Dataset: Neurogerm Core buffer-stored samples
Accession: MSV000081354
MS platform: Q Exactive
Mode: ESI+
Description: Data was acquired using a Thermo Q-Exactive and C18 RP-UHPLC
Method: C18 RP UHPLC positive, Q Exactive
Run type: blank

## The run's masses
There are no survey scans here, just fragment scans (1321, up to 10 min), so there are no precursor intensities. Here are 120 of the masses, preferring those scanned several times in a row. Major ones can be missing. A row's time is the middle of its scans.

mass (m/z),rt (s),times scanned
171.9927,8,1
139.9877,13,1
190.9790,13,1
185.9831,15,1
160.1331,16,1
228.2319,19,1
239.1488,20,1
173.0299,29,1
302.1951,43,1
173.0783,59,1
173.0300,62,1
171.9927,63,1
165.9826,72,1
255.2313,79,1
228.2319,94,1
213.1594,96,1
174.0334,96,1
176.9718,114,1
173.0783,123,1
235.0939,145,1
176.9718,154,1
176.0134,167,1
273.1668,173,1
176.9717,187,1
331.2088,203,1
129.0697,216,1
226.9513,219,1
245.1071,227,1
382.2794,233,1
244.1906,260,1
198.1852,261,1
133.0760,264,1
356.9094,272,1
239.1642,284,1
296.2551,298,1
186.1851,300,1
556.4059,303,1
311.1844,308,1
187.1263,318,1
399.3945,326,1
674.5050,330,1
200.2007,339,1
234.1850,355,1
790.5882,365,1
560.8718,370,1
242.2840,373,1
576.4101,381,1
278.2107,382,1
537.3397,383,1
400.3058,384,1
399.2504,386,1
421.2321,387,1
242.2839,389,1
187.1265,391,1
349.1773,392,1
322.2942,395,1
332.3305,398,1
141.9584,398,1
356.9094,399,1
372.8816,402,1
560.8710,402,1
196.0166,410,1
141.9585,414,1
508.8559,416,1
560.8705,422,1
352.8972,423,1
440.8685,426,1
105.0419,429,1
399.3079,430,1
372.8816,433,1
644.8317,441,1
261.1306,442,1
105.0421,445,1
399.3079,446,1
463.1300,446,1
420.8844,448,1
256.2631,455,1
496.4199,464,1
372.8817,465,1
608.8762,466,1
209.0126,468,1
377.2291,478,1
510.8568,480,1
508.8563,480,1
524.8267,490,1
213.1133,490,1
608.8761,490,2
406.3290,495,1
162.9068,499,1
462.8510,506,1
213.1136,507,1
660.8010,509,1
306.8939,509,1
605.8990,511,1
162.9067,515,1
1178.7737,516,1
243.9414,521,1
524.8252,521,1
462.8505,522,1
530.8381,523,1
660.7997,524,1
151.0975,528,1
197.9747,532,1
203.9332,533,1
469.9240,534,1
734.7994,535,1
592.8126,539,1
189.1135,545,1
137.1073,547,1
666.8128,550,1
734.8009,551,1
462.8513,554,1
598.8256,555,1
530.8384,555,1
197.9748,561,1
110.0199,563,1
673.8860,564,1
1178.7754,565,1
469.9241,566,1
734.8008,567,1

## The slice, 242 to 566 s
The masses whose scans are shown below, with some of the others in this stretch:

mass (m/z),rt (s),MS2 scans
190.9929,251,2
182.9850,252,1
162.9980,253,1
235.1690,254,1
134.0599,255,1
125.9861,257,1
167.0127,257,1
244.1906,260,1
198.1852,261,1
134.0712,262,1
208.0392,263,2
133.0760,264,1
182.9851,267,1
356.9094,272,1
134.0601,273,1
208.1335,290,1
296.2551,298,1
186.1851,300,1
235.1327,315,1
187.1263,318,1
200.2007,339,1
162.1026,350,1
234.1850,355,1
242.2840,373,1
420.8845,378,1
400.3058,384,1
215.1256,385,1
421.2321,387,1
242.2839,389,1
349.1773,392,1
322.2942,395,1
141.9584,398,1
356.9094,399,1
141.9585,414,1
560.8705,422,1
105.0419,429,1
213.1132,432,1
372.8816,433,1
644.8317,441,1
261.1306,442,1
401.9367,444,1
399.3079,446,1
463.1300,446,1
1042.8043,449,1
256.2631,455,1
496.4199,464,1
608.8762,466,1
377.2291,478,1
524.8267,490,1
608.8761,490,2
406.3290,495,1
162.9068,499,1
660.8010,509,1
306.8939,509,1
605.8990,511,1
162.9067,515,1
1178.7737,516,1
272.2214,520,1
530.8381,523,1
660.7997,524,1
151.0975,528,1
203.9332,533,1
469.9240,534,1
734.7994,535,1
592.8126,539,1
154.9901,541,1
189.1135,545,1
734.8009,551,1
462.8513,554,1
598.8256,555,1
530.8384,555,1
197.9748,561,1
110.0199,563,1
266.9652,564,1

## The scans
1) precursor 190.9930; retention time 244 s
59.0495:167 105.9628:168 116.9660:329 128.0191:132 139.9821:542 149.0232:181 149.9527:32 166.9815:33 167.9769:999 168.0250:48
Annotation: Likely inorganic or metal-containing ion.

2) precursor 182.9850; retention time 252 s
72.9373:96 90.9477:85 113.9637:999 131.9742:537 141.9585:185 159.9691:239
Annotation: Likely inorganic or metal-containing ion.

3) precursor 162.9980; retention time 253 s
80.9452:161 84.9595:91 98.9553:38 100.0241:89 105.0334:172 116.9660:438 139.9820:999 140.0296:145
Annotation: Likely inorganic or metal-containing ion.

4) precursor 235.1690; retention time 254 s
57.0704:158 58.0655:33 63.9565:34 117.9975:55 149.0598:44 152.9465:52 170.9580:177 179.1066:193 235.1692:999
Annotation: C15H23O2+; most likely C15H22O2 as [M+H]+. No structure assigned. This scan alone may not settle the call.
Ranked candidates for C15H22O2 [M+H]+:
- 35% 3,5-Ditert-butyl-4-hydroxybenzaldehyde, CC(C)(C)c1cc(C=O)cc(C(C)(C)C)c1O
- 10% 3,5-Di-tert-butylsalicylaldehyde, CC(C)(C)c1cc(C=O)c(O)c(C(C)(C)C)c1
- 4% butan-2-yl 4-tert-butylbenzoate, CCC(C)OC(=O)c1ccc(C(C)(C)C)cc1
- 51% other
Annotated peaks:
- 235.1692 = C15H23O2+ precursor
- 179.1066 = C11H15O2+ (loss of C4H8)
- 149.0598 = C9H9O2+ (loss of C6H14)
- 57.0704 = C4H9+

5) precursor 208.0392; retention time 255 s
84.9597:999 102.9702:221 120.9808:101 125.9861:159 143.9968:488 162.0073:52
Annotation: Probably not a sample metabolite as such: calcium adduct ion, CaC7H10N3O2+.

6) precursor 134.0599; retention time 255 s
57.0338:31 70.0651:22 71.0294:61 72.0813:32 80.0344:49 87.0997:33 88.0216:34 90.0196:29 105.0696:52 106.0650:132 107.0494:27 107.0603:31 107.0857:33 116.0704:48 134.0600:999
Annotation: C8H8NO+; most likely C8H7NO as [M+H]+. No structure assigned.

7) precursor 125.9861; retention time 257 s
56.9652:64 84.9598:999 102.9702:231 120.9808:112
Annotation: Probably not a sample metabolite as such: calcium adduct ion, CaC3H4NO2+.

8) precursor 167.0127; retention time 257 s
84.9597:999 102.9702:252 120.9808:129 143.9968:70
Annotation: Likely inorganic or metal-containing ion.

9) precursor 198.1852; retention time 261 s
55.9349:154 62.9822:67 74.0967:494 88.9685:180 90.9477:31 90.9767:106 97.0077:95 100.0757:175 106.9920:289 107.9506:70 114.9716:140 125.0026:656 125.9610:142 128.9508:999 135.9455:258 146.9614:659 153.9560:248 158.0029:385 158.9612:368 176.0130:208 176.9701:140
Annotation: Tentative composition C12H24NO+. This spectrum alone may not be enough to confirm it. Some main peaks are unassigned, so the spectrum may be mixed.

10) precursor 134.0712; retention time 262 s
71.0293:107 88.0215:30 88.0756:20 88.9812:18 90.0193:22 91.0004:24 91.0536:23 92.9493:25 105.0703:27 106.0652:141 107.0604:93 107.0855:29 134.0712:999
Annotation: Composition C7H8N3+; not identified further.

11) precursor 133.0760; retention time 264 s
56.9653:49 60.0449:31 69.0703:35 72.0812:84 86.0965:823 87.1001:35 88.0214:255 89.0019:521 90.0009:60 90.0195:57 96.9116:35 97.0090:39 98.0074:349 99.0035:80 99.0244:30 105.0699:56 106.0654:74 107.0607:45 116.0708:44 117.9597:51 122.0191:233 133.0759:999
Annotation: No confident formula. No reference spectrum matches.

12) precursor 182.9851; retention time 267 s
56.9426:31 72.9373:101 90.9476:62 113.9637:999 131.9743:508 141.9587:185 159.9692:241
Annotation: Likely inorganic or metal-containing ion.

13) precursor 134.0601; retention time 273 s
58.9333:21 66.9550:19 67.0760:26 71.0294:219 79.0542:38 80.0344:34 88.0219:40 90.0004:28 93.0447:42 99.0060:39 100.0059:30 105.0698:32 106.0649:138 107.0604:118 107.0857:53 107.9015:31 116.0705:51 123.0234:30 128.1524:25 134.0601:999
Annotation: Tentative composition C8H8NO+.

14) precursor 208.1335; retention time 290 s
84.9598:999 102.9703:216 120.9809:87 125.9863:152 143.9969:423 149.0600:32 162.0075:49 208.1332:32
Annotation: Tentative composition C12H18NO2+. Some main peaks are unassigned, so the spectrum may be mixed.

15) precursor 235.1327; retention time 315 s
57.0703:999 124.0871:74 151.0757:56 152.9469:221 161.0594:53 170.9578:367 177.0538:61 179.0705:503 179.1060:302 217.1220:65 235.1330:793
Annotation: C14H19O3+; most likely C14H18O3 as [M+H]+. No structure assigned.
Annotated peaks:
- 235.1330 = C14H19O3+ precursor
- 217.1220 = C14H17O2+ (loss of H2O)
- 179.1060 = C11H15O2+ (loss of C3H4O)
- 179.0705 = C10H11O3+ (loss of C4H8)
- 177.0538 = C10H9O3+ (loss of C4H10)
- 161.0594 = C10H9O2+ (loss of C4H10O)
- 151.0757 = C9H11O2+ (loss of C5H8O)
- 57.0703 = C4H9+

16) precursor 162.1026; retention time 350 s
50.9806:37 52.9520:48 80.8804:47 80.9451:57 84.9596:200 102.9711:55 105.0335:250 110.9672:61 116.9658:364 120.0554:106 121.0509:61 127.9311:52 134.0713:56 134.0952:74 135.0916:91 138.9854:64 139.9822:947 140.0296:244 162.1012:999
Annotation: Tentative composition C9H12N3+. This spectrum alone may not be enough to confirm it.

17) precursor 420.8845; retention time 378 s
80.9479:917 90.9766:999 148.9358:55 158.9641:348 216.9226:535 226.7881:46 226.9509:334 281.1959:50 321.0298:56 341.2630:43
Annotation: Likely inorganic or metal-containing ion.

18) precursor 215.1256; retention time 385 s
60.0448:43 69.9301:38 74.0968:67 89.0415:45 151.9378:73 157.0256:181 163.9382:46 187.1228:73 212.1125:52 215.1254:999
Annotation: No confident formula. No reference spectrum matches.

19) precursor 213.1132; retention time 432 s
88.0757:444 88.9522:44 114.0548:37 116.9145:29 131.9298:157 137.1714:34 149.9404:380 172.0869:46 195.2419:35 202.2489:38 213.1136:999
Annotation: No confident formula. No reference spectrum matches.

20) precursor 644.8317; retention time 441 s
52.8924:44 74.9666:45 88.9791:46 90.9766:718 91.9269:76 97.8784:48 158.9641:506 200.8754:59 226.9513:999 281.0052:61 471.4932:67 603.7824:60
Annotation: Likely inorganic or metal-containing ion.

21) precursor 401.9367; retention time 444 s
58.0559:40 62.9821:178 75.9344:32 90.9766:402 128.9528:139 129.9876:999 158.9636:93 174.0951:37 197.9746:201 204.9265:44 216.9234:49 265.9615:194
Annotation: Likely inorganic or metal-containing ion.

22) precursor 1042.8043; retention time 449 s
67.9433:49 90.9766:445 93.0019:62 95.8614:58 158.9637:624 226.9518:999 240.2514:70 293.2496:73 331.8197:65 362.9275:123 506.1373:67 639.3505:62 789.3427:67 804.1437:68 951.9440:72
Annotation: Likely salt cluster ion.

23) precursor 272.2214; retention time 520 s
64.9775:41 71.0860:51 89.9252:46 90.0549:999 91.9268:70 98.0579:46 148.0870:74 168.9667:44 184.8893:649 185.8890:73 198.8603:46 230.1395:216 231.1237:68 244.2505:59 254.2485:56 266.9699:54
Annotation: No confident formula. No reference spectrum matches.

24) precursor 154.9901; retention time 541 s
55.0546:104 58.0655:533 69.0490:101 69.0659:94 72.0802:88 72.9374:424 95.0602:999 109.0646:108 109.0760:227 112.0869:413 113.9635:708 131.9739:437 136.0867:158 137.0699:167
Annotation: Probably not a sample metabolite as such: iron adduct ion, FeC4H7N2O+. This scan alone may not settle the call.

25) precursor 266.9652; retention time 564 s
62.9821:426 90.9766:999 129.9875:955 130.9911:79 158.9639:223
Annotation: Likely inorganic or metal-containing ion.

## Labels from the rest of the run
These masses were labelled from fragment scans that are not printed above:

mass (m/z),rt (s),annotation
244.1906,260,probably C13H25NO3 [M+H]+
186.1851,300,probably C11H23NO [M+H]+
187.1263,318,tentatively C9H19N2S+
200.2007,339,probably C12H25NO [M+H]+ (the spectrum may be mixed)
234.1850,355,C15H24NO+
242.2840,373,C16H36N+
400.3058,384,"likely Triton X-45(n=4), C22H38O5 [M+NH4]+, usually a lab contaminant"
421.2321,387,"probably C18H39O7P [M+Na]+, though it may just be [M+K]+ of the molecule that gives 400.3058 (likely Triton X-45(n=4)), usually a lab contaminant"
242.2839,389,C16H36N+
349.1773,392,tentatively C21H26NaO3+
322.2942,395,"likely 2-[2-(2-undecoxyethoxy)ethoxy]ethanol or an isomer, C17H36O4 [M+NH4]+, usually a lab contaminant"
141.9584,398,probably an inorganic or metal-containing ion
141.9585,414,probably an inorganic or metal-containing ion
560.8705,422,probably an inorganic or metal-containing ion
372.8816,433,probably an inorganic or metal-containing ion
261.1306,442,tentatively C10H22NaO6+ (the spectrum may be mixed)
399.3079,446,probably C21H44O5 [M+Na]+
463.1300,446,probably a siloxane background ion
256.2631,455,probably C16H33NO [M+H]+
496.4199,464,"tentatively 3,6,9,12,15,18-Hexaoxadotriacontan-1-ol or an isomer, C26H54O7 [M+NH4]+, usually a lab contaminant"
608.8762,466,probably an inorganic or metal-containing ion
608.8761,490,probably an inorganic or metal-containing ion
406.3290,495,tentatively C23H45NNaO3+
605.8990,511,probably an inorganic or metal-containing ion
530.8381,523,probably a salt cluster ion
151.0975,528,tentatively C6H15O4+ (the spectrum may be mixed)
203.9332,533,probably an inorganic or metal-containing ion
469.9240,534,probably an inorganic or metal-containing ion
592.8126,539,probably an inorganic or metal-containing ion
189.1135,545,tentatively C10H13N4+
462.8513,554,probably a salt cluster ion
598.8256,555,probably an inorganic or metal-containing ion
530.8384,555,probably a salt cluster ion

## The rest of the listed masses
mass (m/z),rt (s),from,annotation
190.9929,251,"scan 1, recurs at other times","probably an inorganic or metal-containing ion (perhaps background, or a peak's tail)"
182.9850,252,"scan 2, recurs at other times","probably an inorganic or metal-containing ion (perhaps background, or a peak's tail)"
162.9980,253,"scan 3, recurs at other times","probably an inorganic or metal-containing ion (perhaps background, or a peak's tail)"
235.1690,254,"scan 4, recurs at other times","probably C15H22O2 [M+H]+ (perhaps background, or a peak's tail)"
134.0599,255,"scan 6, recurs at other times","probably C8H7NO [M+H]+ (perhaps background, or a peak's tail)"
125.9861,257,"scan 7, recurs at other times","probably a calcium adduct ion (perhaps background, or a peak's tail)"
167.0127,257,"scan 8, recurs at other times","probably an inorganic or metal-containing ion (perhaps background, or a peak's tail)"
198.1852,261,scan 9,tentatively C12H24NO+ (the spectrum may be mixed)
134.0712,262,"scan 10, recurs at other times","probably C7H8N3+ (perhaps background, or a peak's tail)"
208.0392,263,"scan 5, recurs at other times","probably a calcium adduct ion (perhaps background, or a peak's tail)"
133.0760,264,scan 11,unlabelled
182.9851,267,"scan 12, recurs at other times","probably an inorganic or metal-containing ion (perhaps background, or a peak's tail)"
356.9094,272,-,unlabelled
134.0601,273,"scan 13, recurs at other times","tentatively C8H8NO+ (perhaps background, or a peak's tail)"
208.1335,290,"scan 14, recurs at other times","tentatively C12H18NO2+ (the spectrum may be mixed) (perhaps background, or a peak's tail)"
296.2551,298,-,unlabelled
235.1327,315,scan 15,probably C14H18O3 [M+H]+
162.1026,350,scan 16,tentatively C9H12N3+
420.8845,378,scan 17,probably an inorganic or metal-containing ion
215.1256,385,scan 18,unlabelled
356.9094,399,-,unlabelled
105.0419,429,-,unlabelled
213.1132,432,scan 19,unlabelled
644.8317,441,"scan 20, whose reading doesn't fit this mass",unlabelled
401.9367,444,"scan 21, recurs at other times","probably an inorganic or metal-containing ion (perhaps background, or a peak's tail)"
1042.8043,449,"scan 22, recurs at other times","probably a salt cluster ion (perhaps background, or a peak's tail)"
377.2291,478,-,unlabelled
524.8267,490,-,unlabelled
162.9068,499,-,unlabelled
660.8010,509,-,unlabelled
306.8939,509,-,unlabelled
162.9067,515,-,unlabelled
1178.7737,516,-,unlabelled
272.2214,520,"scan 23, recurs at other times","unlabelled (perhaps background, or a peak's tail)"
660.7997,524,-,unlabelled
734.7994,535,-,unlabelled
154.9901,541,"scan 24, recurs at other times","probably an iron adduct ion (perhaps background, or a peak's tail)"
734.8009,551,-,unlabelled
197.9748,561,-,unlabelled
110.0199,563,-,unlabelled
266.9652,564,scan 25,probably an inorganic or metal-containing ion